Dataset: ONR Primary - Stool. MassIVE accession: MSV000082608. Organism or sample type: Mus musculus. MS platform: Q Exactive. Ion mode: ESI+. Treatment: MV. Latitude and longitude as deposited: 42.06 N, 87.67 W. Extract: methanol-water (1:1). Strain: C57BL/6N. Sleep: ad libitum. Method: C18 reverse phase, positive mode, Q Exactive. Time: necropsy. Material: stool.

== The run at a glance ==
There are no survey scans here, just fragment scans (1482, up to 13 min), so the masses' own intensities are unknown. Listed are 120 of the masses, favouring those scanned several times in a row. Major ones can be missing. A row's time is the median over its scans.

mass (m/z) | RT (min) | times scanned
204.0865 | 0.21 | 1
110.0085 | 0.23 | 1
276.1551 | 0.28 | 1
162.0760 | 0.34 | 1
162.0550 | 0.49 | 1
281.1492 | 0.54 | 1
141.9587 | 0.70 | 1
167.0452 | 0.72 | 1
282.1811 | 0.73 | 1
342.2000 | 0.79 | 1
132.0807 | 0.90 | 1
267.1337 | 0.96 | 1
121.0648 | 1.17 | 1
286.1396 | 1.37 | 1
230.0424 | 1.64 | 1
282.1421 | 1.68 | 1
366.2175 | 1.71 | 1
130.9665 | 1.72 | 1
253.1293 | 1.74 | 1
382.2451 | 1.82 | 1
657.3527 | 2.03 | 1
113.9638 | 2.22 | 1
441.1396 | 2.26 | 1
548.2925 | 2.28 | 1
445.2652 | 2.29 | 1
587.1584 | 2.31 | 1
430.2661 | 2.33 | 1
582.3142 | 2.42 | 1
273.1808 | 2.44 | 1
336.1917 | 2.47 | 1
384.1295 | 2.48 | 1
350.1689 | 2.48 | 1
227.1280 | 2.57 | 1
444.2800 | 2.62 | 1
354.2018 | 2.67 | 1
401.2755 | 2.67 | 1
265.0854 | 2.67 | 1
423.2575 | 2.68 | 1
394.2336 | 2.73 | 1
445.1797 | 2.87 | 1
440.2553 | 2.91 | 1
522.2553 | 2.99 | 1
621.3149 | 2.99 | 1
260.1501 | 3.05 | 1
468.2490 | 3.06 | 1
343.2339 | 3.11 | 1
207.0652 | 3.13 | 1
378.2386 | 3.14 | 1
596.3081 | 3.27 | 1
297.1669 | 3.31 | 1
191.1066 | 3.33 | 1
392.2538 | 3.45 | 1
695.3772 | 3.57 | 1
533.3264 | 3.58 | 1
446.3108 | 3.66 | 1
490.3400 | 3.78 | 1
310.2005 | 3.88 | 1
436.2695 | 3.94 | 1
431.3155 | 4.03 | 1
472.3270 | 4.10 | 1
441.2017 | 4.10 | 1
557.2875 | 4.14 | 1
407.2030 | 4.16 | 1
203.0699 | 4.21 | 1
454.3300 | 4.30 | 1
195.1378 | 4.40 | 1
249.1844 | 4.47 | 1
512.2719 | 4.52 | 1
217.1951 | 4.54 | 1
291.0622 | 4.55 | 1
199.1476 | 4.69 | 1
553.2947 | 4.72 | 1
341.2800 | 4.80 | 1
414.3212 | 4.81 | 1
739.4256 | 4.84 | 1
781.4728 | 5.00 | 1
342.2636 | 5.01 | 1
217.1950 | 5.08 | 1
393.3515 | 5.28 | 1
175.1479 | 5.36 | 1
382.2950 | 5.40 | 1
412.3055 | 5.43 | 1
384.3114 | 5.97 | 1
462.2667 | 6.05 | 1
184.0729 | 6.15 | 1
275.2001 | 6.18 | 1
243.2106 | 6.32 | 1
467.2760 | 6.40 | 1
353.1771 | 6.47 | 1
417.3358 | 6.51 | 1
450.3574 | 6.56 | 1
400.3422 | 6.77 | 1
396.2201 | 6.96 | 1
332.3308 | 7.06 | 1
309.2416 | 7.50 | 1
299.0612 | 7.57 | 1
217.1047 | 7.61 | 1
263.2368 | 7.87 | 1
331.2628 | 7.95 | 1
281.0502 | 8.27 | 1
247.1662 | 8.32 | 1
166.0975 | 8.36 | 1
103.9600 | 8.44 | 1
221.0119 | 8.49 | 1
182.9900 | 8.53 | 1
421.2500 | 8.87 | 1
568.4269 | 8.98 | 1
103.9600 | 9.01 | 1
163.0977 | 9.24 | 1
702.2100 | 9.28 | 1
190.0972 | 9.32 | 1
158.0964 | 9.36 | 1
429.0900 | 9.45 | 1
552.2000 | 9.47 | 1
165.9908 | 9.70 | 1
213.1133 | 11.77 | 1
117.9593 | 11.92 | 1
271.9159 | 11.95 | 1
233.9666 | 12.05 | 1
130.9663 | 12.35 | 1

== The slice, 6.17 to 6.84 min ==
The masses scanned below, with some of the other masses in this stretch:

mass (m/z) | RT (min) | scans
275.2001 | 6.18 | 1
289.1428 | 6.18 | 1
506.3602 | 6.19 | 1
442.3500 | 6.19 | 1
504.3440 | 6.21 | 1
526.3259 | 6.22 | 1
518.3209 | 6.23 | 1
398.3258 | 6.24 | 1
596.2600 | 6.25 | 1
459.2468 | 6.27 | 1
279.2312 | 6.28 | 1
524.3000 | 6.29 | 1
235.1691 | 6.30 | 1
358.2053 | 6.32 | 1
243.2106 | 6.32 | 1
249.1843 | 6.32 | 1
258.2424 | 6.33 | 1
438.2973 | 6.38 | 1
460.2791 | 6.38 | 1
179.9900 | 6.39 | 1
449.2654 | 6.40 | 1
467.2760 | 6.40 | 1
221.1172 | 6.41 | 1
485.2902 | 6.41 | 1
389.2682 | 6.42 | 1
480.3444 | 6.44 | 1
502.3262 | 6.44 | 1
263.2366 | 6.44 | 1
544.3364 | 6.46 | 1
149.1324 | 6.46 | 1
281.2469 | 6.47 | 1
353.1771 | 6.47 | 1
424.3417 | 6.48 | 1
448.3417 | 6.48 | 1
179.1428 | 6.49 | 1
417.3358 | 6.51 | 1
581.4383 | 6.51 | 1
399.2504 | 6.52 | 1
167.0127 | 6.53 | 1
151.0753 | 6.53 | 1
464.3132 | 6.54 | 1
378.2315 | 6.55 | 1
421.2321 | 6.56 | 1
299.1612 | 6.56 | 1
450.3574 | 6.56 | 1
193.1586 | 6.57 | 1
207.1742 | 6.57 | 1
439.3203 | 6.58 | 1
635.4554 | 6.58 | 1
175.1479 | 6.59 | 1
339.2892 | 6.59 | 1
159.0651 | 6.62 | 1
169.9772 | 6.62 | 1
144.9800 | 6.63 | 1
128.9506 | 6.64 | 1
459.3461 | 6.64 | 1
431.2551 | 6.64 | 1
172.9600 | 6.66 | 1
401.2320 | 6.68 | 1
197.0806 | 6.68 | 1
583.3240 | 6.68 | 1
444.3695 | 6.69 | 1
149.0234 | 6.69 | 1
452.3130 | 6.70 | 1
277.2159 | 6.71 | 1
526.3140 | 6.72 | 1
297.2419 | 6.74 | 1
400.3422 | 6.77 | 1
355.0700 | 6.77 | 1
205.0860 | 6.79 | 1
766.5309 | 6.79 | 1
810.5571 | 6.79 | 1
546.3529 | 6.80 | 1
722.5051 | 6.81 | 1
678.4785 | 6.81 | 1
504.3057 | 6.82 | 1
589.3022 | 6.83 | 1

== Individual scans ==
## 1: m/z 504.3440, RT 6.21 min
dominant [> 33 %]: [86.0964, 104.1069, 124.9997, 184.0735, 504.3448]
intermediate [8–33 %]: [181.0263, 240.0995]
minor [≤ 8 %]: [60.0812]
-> Ion C26H51NO6P+, likely [M+H]+ of C26H50NO6P; structure open.
Fragment ions: m/z 60.0812 C3H10N+ | m/z 86.0964 C5H12N+ | m/z 104.1069 C5H14NO+ | m/z 124.9997 C2H6O4P+ | m/z 181.0263 C5H10O5P+ | m/z 184.0735 C5H15NO4P+ | m/z 240.0995 C8H19NO5P+ | m/z 504.3448 C26H51NO6P+ precursor

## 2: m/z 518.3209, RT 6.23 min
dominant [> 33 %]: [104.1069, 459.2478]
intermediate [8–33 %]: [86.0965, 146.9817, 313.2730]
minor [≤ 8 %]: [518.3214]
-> C24H50NO7P, seen as [M+Na]+: LPC 16:0.
Fragment ions: m/z 86.0965 C5H12N+ | m/z 104.1069 C5H14NO+ | m/z 146.9817 C2H5NaO4P+ | m/z 313.2730 C19H37O3+ | m/z 459.2478 C21H41NaO7P+ (loss of C3H9N) | m/z 518.3214 C24H50NNaO7P+ precursor

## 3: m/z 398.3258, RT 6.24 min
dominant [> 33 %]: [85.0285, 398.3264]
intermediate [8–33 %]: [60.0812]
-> [M+H]+ of CAR 16:1, C23H43NO4 (rule-based lipid annotation).
Fragment ions: m/z 60.0812 C3H10N+ | m/z 85.0285 C4H5O2+ | m/z 398.3264 C23H44NO4+ precursor

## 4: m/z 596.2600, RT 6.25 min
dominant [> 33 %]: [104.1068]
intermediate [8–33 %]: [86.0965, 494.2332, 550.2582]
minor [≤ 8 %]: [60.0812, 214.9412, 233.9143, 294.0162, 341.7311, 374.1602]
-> Small ions: 104.1068 C5H14NO+, 86.0965 C5H12N+, 60.0812 C3H10N+. Often a marker: 104.1068 (choline), 86.0965 (leucine or isoleucine immonium); isomers are possible. No formula scored well. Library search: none.

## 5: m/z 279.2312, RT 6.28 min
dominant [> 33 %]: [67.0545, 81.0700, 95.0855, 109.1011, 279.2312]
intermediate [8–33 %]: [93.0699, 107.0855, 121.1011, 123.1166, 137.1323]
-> Composition C18H31O2+; not identified further.
Fragment ions: m/z 67.0545 C5H7+ | m/z 81.0700 C6H9+ (loss of C12H22O2) | m/z 93.0699 C7H9+ (loss of C11H22O2) | m/z 95.0855 C7H11+ (loss of C11H20O2) | m/z 107.0855 C8H11+ (loss of C10H20O2) | m/z 109.1011 C8H13+ (loss of C10H18O2) | m/z 121.1011 C9H13+ (loss of C9H18O2) | m/z 123.1166 C9H15+ (loss of C9H16O2) | m/z 137.1323 C10H17+ (loss of C8H14O2) | m/z 279.2312 C18H31O2+ precursor

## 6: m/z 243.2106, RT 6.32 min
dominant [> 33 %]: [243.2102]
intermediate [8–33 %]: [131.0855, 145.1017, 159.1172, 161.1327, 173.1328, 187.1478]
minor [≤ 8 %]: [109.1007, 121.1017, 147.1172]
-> Composition C18H27+; not identified further.
Possible structures for C18H28O [M+H-H2O]+ (probability): CCC=CCC=CCC=CC=CC(O)CC=CCC (in silico) 0.04 | CCC=CCC=CC=CC(O)CC=CCC=CCC (in silico) 0.03 | CCC=CCC=CCC=CCC=CC=CC(O)CC (in silico) 0.03 | not listed 0.90
Fragment ions: m/z 109.1007 C8H13+ (loss of C10H14) | m/z 121.1017 C9H13+ (loss of C9H14) | m/z 131.0855 C10H11+ (loss of C8H16) | m/z 145.1017 C11H13+ (loss of C7H14) | m/z 147.1172 C11H15+ (loss of C7H12) | m/z 159.1172 C12H15+ (loss of C6H12) | m/z 161.1327 C12H17+ (loss of C6H10) | m/z 173.1328 C13H17+ (loss of C5H10) | m/z 187.1478 C14H19+ (loss of C4H8) | m/z 243.2102 C18H27+ precursor

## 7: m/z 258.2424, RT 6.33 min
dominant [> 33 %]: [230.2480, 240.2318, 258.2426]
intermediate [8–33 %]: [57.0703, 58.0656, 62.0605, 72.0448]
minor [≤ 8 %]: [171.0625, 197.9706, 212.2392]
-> Ion C15H32NO2+, likely [M+H]+ of C15H31NO2; structure open.
Possible structures for C15H31NO2 [M+H]+ (probability): CCCCCCCCCCCCN(C=O)CCO (in silico) 0.20 | not listed 0.80
Fragment ions: m/z 57.0703 C4H9+ | m/z 58.0656 C3H8N+ | m/z 62.0605 C2H8NO+ (loss of C13H24O) | m/z 72.0448 C3H6NO+ (loss of C12H26O) | m/z 230.2480 C14H32NO+ (loss of CO) | m/z 240.2318 C15H30NO+ (loss of H2O) | m/z 258.2426 C15H32NO2+ precursor

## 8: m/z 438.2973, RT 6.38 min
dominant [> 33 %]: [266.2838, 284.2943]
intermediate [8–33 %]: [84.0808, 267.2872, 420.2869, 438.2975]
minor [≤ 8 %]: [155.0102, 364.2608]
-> Lipid LPE O-16:1 (C21H44NO6P, [M+H]+), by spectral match.
Fragment ions: m/z 84.0808 C5H10N+ | m/z 155.0102 C3H8O5P+ | m/z 266.2838 C18H36N+ (loss of C3H9O6P) | m/z 284.2943 C18H38NO+ (loss of C3H7O5P) | m/z 364.2608 C18H39NO4P+ (loss of C3H6O2) | m/z 420.2869 C21H43NO5P+ (loss of H2O) | m/z 438.2975 C21H45NO6P+ precursor

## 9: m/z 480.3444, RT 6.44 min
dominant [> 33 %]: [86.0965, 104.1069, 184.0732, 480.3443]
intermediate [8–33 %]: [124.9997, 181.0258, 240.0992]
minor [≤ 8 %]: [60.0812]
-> Composition C24H51NO6P+; not identified further.
Fragment ions: m/z 60.0812 C3H10N+ | m/z 86.0965 C5H12N+ | m/z 104.1069 C5H14NO+ | m/z 124.9997 C2H6O4P+ | m/z 181.0258 C5H10O5P+ | m/z 184.0732 C5H15NO4P+ | m/z 240.0992 C8H19NO5P+ | m/z 480.3443 C24H51NO6P+ precursor

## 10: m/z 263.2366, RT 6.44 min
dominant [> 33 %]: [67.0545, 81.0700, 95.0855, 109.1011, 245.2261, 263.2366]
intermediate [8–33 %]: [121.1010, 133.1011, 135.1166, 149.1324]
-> Composition C18H31O+; not identified further. Class: Fatty Acyls.
Fragment ions: m/z 67.0545 C5H7+ (loss of C13H24O) | m/z 81.0700 C6H9+ (loss of C12H22O) | m/z 95.0855 C7H11+ (loss of C11H20O) | m/z 109.1011 C8H13+ (loss of C10H18O) | m/z 121.1010 C9H13+ (loss of C9H18O) | m/z 133.1011 C10H13+ (loss of C8H18O) | m/z 135.1166 C10H15+ (loss of C8H16O) | m/z 149.1324 C11H17+ (loss of C7H14O) | m/z 245.2261 C18H29+ (loss of H2O) | m/z 263.2366 C18H31O+ precursor

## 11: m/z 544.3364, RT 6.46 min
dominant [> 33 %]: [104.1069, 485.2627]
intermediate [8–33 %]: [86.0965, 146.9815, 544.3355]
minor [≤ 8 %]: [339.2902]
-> [M+Na]+ of LPC 18:1, C26H52NO7P; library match, given at the level the spectrum supports.
Fragment ions: m/z 86.0965 C5H12N+ | m/z 104.1069 C5H14NO+ | m/z 146.9815 C2H5NaO4P+ | m/z 339.2902 C21H39O3+ | m/z 485.2627 C23H43NaO7P+ (loss of C3H9N) | m/z 544.3355 C26H52NNaO7P+ precursor

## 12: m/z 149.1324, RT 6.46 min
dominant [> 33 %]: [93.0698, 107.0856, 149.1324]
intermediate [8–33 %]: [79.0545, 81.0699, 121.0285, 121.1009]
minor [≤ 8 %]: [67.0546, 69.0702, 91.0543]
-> Composition C11H17+; not identified further.
Fragment ions: m/z 67.0546 C5H7+ (loss of C6H10) | m/z 69.0702 C5H9+ (loss of C6H8) | m/z 79.0545 C6H7+ (loss of C5H10) | m/z 81.0699 C6H9+ (loss of C5H8) | m/z 91.0543 C7H7+ (loss of C4H10) | m/z 93.0698 C7H9+ (loss of C4H8) | m/z 107.0856 C8H11+ (loss of C3H6) | m/z 121.1009 C9H13+ (loss of C2H4) | m/z 149.1324 C11H17+ precursor

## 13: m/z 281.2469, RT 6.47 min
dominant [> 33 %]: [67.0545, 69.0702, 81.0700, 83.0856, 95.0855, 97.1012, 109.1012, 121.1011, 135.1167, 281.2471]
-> Composition C18H33O2+; not identified further.
Fragment ions: m/z 67.0545 C5H7+ | m/z 69.0702 C5H9+ | m/z 81.0700 C6H9+ | m/z 83.0856 C6H11+ (loss of C12H22O2) | m/z 95.0855 C7H11+ (loss of C11H22O2) | m/z 97.1012 C7H13+ (loss of C11H20O2) | m/z 109.1012 C8H13+ (loss of C10H20O2) | m/z 121.1011 C9H13+ (loss of C9H20O2) | m/z 135.1167 C10H15+ (loss of C8H18O2) | m/z 281.2471 C18H33O2+ precursor

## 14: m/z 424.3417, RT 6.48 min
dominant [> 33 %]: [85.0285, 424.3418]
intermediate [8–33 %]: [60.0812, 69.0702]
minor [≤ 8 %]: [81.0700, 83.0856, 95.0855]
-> Composition C25H46NO4+; not identified further. Class: Fatty Acyls.
Fragment ions: m/z 60.0812 C3H10N+ | m/z 69.0702 C5H9+ | m/z 81.0700 C6H9+ | m/z 83.0856 C6H11+ | m/z 85.0285 C4H5O2+ | m/z 95.0855 C7H11+ | m/z 424.3418 C25H46NO4+ precursor

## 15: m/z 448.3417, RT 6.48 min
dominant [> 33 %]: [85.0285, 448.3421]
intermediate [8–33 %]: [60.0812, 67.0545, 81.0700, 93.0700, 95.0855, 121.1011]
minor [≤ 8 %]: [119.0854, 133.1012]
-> Lipid CAR 20:4 (C27H45NO4, [M+H]+), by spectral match.
Fragment ions: m/z 60.0812 C3H10N+ | m/z 67.0545 C5H7+ | m/z 81.0700 C6H9+ | m/z 85.0285 C4H5O2+ | m/z 93.0700 C7H9+ | m/z 95.0855 C7H11+ | m/z 119.0854 C9H11+ | m/z 121.1011 C9H13+ | m/z 133.1012 C10H13+ | m/z 448.3421 C27H46NO4+ precursor

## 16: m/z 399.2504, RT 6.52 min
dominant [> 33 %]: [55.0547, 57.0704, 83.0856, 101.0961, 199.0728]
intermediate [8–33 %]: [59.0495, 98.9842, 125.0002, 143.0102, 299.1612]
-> Tri(butoxyethyl)phosphate, CCCCOCCOP(=O)(OCCOCCCC)OCCOCCCC; C18H39O7P, [M+H]+. No standard was run. Class: Organic phosphoric acids and derivatives.
Possible structures for C18H39O7P [M+H]+ (probability): Tri(butoxyethyl)phosphate, CCCCOCCOP(=O)(OCCOCCCC)OCCOCCCC 0.97 | not listed 0.03
Fragment ions: m/z 55.0547 C4H7+ | m/z 57.0704 C4H9+ | m/z 59.0495 C3H7O+ | m/z 83.0856 C6H11+ | m/z 98.9842 H4O4P+ | m/z 101.0961 C6H13O+ | m/z 125.0002 C2H6O4P+ | m/z 143.0102 C2H8O5P+ | m/z 199.0728 C6H16O5P+ | m/z 299.1612 C12H28O6P+ (loss of C6H12O)

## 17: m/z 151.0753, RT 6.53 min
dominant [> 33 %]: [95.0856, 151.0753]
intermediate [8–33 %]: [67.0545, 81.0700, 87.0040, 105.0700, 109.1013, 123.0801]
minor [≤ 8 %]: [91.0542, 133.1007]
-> Composition C9H11O2+; not identified further.
Possible structures for C9H10O2 [M+H]+ (probability): 2-Ethyl-4-(2-furanyl)-2-propenal, CCC(C=O)=Cc1ccco1 0.12 | 2-methyl-3-(3-methylfuran-2-yl)prop-2-enal, CC(C=O)=Cc1occc1C 0.06 | not listed 0.82
Fragment ions: m/z 67.0545 C5H7+ (loss of C4H4O2) | m/z 81.0700 C6H9+ (loss of C3H2O2) | m/z 91.0542 C7H7+ (loss of C2H4O2) | m/z 95.0856 C7H11+ (loss of C2O2) | m/z 105.0700 C8H9+ (loss of CH2O2) | m/z 123.0801 C8H11O+ (loss of CO) | m/z 151.0753 C9H11O2+ precursor

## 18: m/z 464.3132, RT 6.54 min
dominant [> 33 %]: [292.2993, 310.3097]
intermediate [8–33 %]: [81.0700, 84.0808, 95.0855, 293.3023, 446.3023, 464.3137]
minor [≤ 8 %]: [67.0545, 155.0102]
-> Ion C23H47NO6P+, likely [M+H]+ of C23H46NO6P; structure open. Class: Glycerophospholipids.
Possible structures for C23H46NO6P [M+H]+ (probability): CCCCCC=CCC=CCCCCCCCCNCCOP(=O)(O)OCC(O)CO (in silico) 0.13 | not listed 0.87
Fragment ions: m/z 67.0545 C5H7+ | m/z 81.0700 C6H9+ | m/z 84.0808 C5H10N+ | m/z 95.0855 C7H11+ | m/z 155.0102 C3H8O5P+ | m/z 292.2993 C20H38N+ (loss of C3H9O6P) | m/z 310.3097 C20H40NO+ (loss of C3H7O5P) | m/z 446.3023 C23H45NO5P+ (loss of H2O) | m/z 464.3137 C23H47NO6P+ precursor

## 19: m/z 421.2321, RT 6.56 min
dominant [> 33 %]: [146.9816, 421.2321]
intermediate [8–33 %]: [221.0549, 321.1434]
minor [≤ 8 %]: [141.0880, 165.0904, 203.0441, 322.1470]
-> Comes out with scan 16, and together they fit one molecule, C18H39O7P, as [M+H]+ there and [M+Na]+ here. So this ion is probably C18H39NaO7P+.
Possible structures for C18H39O7P [M+Na]+ (probability): Tri(butoxyethyl)phosphate, CCCCOCCOP(=O)(OCCOCCCC)OCCOCCCC 0.17 | not listed 0.83
Fragment ions: m/z 141.0880 C6H14NaO2+ | m/z 146.9816 C2H5NaO4P+ | m/z 165.0904 C10H13O2+ | m/z 203.0441 C6H13NaO4P+ | m/z 221.0549 C6H15NaO5P+ | m/z 321.1434 C12H27NaO6P+ (loss of C6H12O) | m/z 421.2321 C18H39NaO7P+ precursor

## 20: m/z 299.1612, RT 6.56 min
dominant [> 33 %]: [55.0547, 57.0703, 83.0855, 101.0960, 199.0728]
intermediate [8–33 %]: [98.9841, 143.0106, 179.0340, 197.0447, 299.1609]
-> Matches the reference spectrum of Bis(2-butoxyethyl) hydrogen phosphate. Formula C12H27O6P, ion [M+H]+, structure CCCCOCCOP(=O)(O)OCCOCCCC.
Fragment ions: m/z 55.0547 C4H7+ | m/z 57.0703 C4H9+ | m/z 83.0855 C6H11+ | m/z 98.9841 H4O4P+ | m/z 101.0960 C6H13O+ (loss of C6H15O5P) | m/z 143.0106 C2H8O5P+ (loss of C10H20O) | m/z 199.0728 C6H16O5P+ (loss of C6H12O) | m/z 299.1609 C12H28O6P+ precursor

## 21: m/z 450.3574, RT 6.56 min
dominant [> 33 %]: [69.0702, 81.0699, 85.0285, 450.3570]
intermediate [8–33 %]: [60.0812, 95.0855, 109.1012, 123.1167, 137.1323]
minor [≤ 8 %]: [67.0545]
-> Composition C27H48NO4+; not identified further.
Fragment ions: m/z 60.0812 C3H10N+ | m/z 67.0545 C5H7+ | m/z 69.0702 C5H9+ | m/z 81.0699 C6H9+ | m/z 85.0285 C4H5O2+ | m/z 95.0855 C7H11+ | m/z 109.1012 C8H13+ | m/z 123.1167 C9H15+ | m/z 137.1323 C10H17+ | m/z 450.3570 C27H48NO4+ precursor

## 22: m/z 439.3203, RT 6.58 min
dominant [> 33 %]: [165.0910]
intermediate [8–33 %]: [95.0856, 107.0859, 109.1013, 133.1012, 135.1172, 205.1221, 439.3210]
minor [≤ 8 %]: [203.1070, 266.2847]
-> Composition C29H43O3+; not identified further.
Fragment ions: m/z 95.0856 C7H11+ | m/z 107.0859 C8H11+ | m/z 109.1013 C8H13+ | m/z 133.1012 C10H13+ | m/z 135.1172 C10H15+ | m/z 165.0910 C10H13O2+ | m/z 203.1070 C13H15O2+ | m/z 205.1221 C13H17O2+ | m/z 439.3210 C29H43O3+ precursor

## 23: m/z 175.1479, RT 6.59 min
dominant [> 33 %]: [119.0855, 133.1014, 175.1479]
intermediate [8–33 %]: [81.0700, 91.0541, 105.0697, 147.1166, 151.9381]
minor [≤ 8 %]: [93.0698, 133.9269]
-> Composition C13H19+; not identified further.
Fragment ions: m/z 81.0700 C6H9+ (loss of C7H10) | m/z 91.0541 C7H7+ (loss of C6H12) | m/z 93.0698 C7H9+ (loss of C6H10) | m/z 105.0697 C8H9+ (loss of C5H10) | m/z 119.0855 C9H11+ (loss of C4H8) | m/z 133.1014 C10H13+ (loss of C3H6) | m/z 147.1166 C11H15+ (loss of C2H4) | m/z 175.1479 C13H19+ precursor

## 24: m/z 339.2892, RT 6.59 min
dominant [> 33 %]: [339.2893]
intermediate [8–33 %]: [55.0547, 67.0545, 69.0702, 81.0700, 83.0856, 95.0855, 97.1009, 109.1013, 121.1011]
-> Composition C21H39O3+; not identified further.
Fragment ions: m/z 55.0547 C4H7+ | m/z 67.0545 C5H7+ | m/z 69.0702 C5H9+ | m/z 81.0700 C6H9+ | m/z 83.0856 C6H11+ | m/z 95.0855 C7H11+ | m/z 97.1009 C7H13+ | m/z 109.1013 C8H13+ | m/z 121.1011 C9H13+ | m/z 339.2893 C21H39O3+ precursor

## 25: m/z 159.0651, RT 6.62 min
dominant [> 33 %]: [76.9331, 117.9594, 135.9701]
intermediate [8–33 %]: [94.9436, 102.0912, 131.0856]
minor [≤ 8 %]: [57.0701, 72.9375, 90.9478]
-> Likely inorganic or metal-containing ion.

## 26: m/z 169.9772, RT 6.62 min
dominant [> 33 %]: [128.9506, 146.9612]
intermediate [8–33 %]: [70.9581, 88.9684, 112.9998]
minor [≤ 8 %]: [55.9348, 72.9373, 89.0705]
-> Likely inorganic or metal-containing ion.

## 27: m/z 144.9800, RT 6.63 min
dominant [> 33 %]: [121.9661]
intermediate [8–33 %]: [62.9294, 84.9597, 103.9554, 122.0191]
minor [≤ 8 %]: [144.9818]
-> Likely inorganic or metal-containing ion.

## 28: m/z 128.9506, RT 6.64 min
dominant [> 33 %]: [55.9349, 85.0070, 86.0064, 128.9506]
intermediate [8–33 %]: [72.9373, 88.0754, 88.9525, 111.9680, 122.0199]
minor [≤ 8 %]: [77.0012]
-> Likely inorganic or metal-containing ion.

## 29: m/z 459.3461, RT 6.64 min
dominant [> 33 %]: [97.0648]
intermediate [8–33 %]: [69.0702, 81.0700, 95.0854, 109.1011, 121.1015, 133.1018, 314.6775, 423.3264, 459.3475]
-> Ion C29H47O4+, likely [M+H]+ of C29H46O4; structure open. Class: Steroids and steroid derivatives.
Possible structures for C29H46O4 [M+H]+ (probability): C=CC(CCC(C)C1CCC2C3CC(O)C4=CC(=O)CCC4(C)C3CCC12C)(OO)C(C)C 0.13 | not listed 0.87
Fragment ions: m/z 69.0702 C5H9+ | m/z 81.0700 C6H9+ | m/z 95.0854 C7H11+ | m/z 97.0648 C6H9O+ | m/z 109.1011 C8H13+ | m/z 121.1015 C9H13+ | m/z 133.1018 C10H13+ | m/z 423.3264 C29H43O2+ (loss of 2 H2O) | m/z 459.3475 C29H47O4+ precursor

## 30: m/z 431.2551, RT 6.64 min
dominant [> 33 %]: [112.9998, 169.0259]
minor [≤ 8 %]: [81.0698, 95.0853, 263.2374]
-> Formula candidates: C22H40O6P+ 0.61; C27H36NaO3+ 0.11; C24H40KO4+ 0.10. The first would be C22H39O6P as [M+H]+. If C22H40O6P+: peaks explained: 263.2374 C18H31O+, 169.0259 C4H10O5P+, 112.9998 CH6O4P+, 95.0853 C7H11+, 81.0698 C6H9+. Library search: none.

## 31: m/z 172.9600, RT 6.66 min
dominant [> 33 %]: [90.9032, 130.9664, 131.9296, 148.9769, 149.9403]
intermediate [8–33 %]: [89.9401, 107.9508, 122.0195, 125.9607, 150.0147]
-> Likely inorganic or metal-containing ion.

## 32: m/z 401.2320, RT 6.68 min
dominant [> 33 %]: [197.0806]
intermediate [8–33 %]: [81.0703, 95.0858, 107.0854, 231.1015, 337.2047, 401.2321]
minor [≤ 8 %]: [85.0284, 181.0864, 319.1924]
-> Composition C24H33O5+; not identified further.
Fragment ions: m/z 81.0703 C6H9+ | m/z 85.0284 C4H5O2+ | m/z 95.0858 C7H11+ | m/z 107.0854 C8H11+ | m/z 181.0864 C10H13O3+ | m/z 197.0806 C10H13O4+ | m/z 231.1015 C14H15O3+ (loss of C10H18O2) | m/z 401.2321 C24H33O5+ precursor

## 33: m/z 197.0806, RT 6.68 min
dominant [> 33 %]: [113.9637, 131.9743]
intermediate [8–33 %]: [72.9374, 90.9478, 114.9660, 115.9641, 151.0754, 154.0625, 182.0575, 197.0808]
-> Ion C10H13O4+, likely [M+H]+ of C10H12O4; structure open. Some main peaks are unassigned, so the spectrum may be mixed.

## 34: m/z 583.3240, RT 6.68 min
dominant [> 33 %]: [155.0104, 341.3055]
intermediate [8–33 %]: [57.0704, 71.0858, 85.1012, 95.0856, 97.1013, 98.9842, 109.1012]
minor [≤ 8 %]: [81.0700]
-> Likely the lipid LPI 18:0 (C27H53O12P, [M+H-H2O]+).
Fragment ions: m/z 57.0704 C4H9+ | m/z 71.0858 C5H11+ | m/z 81.0700 C6H9+ | m/z 85.1012 C6H13+ | m/z 95.0856 C7H11+ | m/z 97.1013 C7H13+ | m/z 98.9842 H4O4P+ | m/z 109.1012 C8H13+ | m/z 155.0104 C3H8O5P+ | m/z 341.3055 C21H41O3+

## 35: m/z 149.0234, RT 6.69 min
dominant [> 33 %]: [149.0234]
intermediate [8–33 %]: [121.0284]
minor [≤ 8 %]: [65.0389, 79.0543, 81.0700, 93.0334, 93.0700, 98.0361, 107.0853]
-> Composition C8H5O3+; not identified further.
Fragment ions: m/z 65.0389 C5H5+ (loss of C3O3) | m/z 93.0334 C6H5O+ (loss of C2O2) | m/z 121.0284 C7H5O2+ (loss of CO) | m/z 149.0234 C8H5O3+ precursor

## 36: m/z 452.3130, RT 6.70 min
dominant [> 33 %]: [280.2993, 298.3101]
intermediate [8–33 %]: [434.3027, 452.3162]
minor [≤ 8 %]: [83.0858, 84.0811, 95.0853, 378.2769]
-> Tentatively the lipid LPE O-17:1 (C22H46NO6P, [M+H]+).
Fragment ions: m/z 83.0858 C6H11+ | m/z 84.0811 C5H10N+ | m/z 95.0853 C7H11+ | m/z 280.2993 C19H38N+ (loss of C3H9O6P) | m/z 298.3101 C19H40NO+ (loss of C3H7O5P) | m/z 378.2769 C19H41NO4P+ (loss of C3H6O2) | m/z 434.3027 C22H45NO5P+ (loss of H2O) | m/z 452.3162 C22H47NO6P+ precursor

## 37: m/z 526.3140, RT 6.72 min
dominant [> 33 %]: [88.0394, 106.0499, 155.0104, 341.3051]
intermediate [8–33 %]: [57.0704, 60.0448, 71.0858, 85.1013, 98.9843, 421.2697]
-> Tentatively the lipid LPS 18:0 (C24H48NO9P, [M+H]+).
Fragment ions: m/z 57.0704 C4H9+ | m/z 60.0448 C2H6NO+ | m/z 71.0858 C5H11+ | m/z 85.1013 C6H13+ | m/z 88.0394 C3H6NO2+ | m/z 98.9843 H4O4P+ | m/z 106.0499 C3H8NO3+ | m/z 155.0104 C3H8O5P+ | m/z 341.3051 C21H41O3+ (loss of C3H8NO6P) | m/z 421.2697 C21H42O6P+ (loss of C3H7NO3)

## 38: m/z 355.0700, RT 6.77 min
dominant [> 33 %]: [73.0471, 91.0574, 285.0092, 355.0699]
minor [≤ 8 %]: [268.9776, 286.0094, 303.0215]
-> Likely siloxane background ion.

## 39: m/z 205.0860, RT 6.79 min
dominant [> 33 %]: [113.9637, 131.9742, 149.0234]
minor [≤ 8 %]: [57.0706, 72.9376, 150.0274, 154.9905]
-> Composition C12H13O3+; not identified further. Some main peaks are unassigned, so the spectrum may be mixed.

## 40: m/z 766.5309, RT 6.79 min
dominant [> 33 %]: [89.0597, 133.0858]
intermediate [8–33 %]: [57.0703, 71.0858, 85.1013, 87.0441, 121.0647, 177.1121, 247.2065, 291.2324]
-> [M+NH4]+ of C39H72O13; a weak lead is CCCCCCCCCc1ccc(OCCOCCOCCOCCOCCOCCOCCOCCOCCOCCOCCOCCO)cc1 or something close to it.
Possible structures for C39H72O13 [M+NH4]+ (probability): CCCCCCCCCc1ccc(OCCOCCOCCOCCOCCOCCOCCOCCOCCOCCOCCOCCO)cc1 0.34 | CCCCCCC(C)(C)c1ccc(OCCOCCOCCOCCOCCOCCOCCOCCOCCOCCOCCOCCO)cc1 0.10 | CCC(C)CCC(CC)c1ccc(OCCOCCOCCOCCOCCOCCOCCOCCOCCOCCOCCOCCO)cc1 0.06 | CCCCC(CCCC)c1ccc(OCCOCCOCCOCCOCCOCCOCCOCCOCCOCCOCCOCCO)cc1 0.03 | not listed 0.47
Fragment ions: m/z 57.0703 C4H9+ | m/z 71.0858 C5H11+ | m/z 85.1013 C6H13+ | m/z 87.0441 C4H7O2+ | m/z 89.0597 C4H9O2+ | m/z 121.0647 C8H9O+ | m/z 133.0858 C6H13O3+ | m/z 177.1121 C8H17O4+ | m/z 247.2065 C17H27O+ | m/z 291.2324 C19H31O2+

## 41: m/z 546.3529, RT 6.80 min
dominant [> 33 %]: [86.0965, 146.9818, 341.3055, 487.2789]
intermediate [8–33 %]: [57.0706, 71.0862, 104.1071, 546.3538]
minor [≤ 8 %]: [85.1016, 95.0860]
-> Ion C26H54NNaO7P+, likely [M+Na]+ of C26H54NO7P; structure open.
Fragment ions: m/z 57.0706 C4H9+ | m/z 71.0862 C5H11+ | m/z 85.1016 C6H13+ | m/z 86.0965 C5H12N+ | m/z 95.0860 C7H11+ | m/z 104.1071 C5H14NO+ | m/z 146.9818 C2H5NaO4P+ | m/z 341.3055 C21H41O3+ | m/z 487.2789 C23H45NaO7P+ (loss of C3H9N) | m/z 546.3538 C26H54NNaO7P+ precursor

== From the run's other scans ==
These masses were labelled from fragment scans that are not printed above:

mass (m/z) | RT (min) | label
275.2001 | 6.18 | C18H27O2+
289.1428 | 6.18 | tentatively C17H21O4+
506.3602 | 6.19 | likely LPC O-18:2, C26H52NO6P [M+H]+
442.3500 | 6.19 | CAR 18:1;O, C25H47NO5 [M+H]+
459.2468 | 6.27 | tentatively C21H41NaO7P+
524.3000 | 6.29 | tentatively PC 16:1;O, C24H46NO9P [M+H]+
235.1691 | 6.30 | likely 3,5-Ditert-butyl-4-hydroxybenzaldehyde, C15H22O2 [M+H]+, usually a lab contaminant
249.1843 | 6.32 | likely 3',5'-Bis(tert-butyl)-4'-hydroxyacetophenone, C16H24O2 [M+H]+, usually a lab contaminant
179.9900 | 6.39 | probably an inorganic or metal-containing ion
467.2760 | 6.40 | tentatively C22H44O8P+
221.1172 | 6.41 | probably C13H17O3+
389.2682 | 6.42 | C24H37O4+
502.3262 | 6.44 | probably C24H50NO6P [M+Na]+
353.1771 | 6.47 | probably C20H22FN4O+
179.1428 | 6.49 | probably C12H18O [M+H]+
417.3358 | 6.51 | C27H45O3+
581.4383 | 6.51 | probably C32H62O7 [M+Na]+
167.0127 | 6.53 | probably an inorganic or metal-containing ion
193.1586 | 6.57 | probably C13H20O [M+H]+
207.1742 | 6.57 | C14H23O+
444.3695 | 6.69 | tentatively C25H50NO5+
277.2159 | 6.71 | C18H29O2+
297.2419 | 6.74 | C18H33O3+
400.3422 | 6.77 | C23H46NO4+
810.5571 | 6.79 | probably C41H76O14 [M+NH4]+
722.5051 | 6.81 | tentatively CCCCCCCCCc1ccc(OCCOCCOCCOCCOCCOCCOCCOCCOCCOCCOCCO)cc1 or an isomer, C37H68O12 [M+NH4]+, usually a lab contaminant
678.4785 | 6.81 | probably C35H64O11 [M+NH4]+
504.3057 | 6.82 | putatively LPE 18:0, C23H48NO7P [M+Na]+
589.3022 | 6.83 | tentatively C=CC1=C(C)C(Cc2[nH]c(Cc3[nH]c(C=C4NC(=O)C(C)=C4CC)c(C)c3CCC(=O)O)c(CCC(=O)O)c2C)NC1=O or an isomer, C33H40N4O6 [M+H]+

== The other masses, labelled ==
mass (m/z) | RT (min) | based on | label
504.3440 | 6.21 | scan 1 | probably C26H50NO6P [M+H]+
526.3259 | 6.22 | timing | probably [M+Na]+ of the molecule that gives 504.3440 (C26H50NO6P)
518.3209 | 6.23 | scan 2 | putatively LPC 16:0, C24H50NO7P [M+Na]+
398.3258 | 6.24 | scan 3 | CAR 16:1, C23H43NO4 [M+H]+
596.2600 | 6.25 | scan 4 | no label
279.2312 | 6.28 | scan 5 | C18H31O2+
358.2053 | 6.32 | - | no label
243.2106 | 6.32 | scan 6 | C18H27+
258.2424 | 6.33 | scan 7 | probably C15H31NO2 [M+H]+
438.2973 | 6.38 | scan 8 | putatively LPE O-16:1, C21H44NO6P [M+H]+
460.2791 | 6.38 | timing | probably [M+Na]+ of the molecule that gives 438.2973 (putatively LPE O-16:1)
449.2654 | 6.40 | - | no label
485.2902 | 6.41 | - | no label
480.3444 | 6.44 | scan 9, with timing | probably [M+H]+ of the molecule that gives 502.3262 (C24H50NO6P)
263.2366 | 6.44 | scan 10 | C18H31O+
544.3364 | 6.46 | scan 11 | putatively LPC 18:1, C26H52NO7P [M+Na]+
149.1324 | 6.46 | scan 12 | C11H17+
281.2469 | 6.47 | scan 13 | C18H33O2+
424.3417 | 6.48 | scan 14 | C25H46NO4+
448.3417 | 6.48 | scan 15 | putatively CAR 20:4, C27H45NO4 [M+H]+
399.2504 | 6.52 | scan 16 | Tri(butoxyethyl)phosphate, C18H39O7P [M+H]+, usually a lab contaminant
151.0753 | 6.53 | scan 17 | C9H11O2+
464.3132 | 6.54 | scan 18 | probably C23H46NO6P [M+H]+
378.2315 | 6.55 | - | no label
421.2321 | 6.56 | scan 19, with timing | probably [M+Na]+ of the molecule that gives 399.2504 (Tri(butoxyethyl)phosphate), usually a lab contaminant
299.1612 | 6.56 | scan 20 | putatively Bis(2-butoxyethyl) hydrogen phosphate, C12H27O6P [M+H]+, usually a lab contaminant
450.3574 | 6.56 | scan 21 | C27H48NO4+
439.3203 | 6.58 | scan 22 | C29H43O3+
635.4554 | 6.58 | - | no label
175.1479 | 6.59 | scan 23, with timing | probably [M+H-H2O]+ of the molecule that gives 193.1586 (C13H20O)
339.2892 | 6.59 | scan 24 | C21H39O3+
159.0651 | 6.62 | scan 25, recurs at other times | probably an inorganic or metal-containing ion (perhaps background, or a peak's tail)
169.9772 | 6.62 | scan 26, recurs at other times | probably an inorganic or metal-containing ion (perhaps background, or a peak's tail)
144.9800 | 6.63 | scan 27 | probably an inorganic or metal-containing ion
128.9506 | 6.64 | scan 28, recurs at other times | probably an inorganic or metal-containing ion (perhaps background, or a peak's tail)
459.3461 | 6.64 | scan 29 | probably C29H46O4 [M+H]+
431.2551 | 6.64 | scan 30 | no label
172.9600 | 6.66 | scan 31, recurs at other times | probably an inorganic or metal-containing ion (perhaps background, or a peak's tail)
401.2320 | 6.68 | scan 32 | C24H33O5+
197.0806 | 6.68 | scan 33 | probably C10H12O4 [M+H]+ (the spectrum may be mixed)
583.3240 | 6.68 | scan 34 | likely LPI 18:0, C27H53O12P [M+H-H2O]+
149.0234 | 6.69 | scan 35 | C8H5O3+
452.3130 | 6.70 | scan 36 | tentatively LPE O-17:1, C22H46NO6P [M+H]+
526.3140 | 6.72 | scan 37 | tentatively LPS 18:0, C24H48NO9P [M+H]+
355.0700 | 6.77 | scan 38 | probably a siloxane background ion
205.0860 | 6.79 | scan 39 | probably C12H13O3+ (the spectrum may be mixed)
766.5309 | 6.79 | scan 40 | tentatively CCCCCCCCCc1ccc(OCCOCCOCCOCCOCCOCCOCCOCCOCCOCCOCCOCCO)cc1 or an isomer, C39H72O13 [M+NH4]+, usually a lab contaminant
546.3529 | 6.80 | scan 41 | probably C26H54NO7P [M+Na]+

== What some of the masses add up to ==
- At 6.21 min, 2 masses probably come from one molecule, C26H50NO6P: 504.3440 [M+H]+ and 526.3259 [M+Na]+.
- At 6.38 min, 2 masses probably come from one molecule, putatively LPE O-16:1 (C21H44NO6P): 438.2973 [M+H]+ and 460.2791 [M+Na]+.
- At 6.44 min, 2 masses probably come from one molecule, C24H50NO6P: 502.3262 [M+Na]+ and 480.3444 [M+H]+.
- At 6.52 min, 2 masses probably come from one molecule, Tri(butoxyethyl)phosphate (C18H39O7P), usually a lab contaminant: 399.2504 [M+H]+ and 421.2321 [M+Na]+.
- At 6.57 min, 2 masses probably come from one molecule, C13H20O: 193.1586 [M+H]+ and 175.1479 [M+H-H2O]+.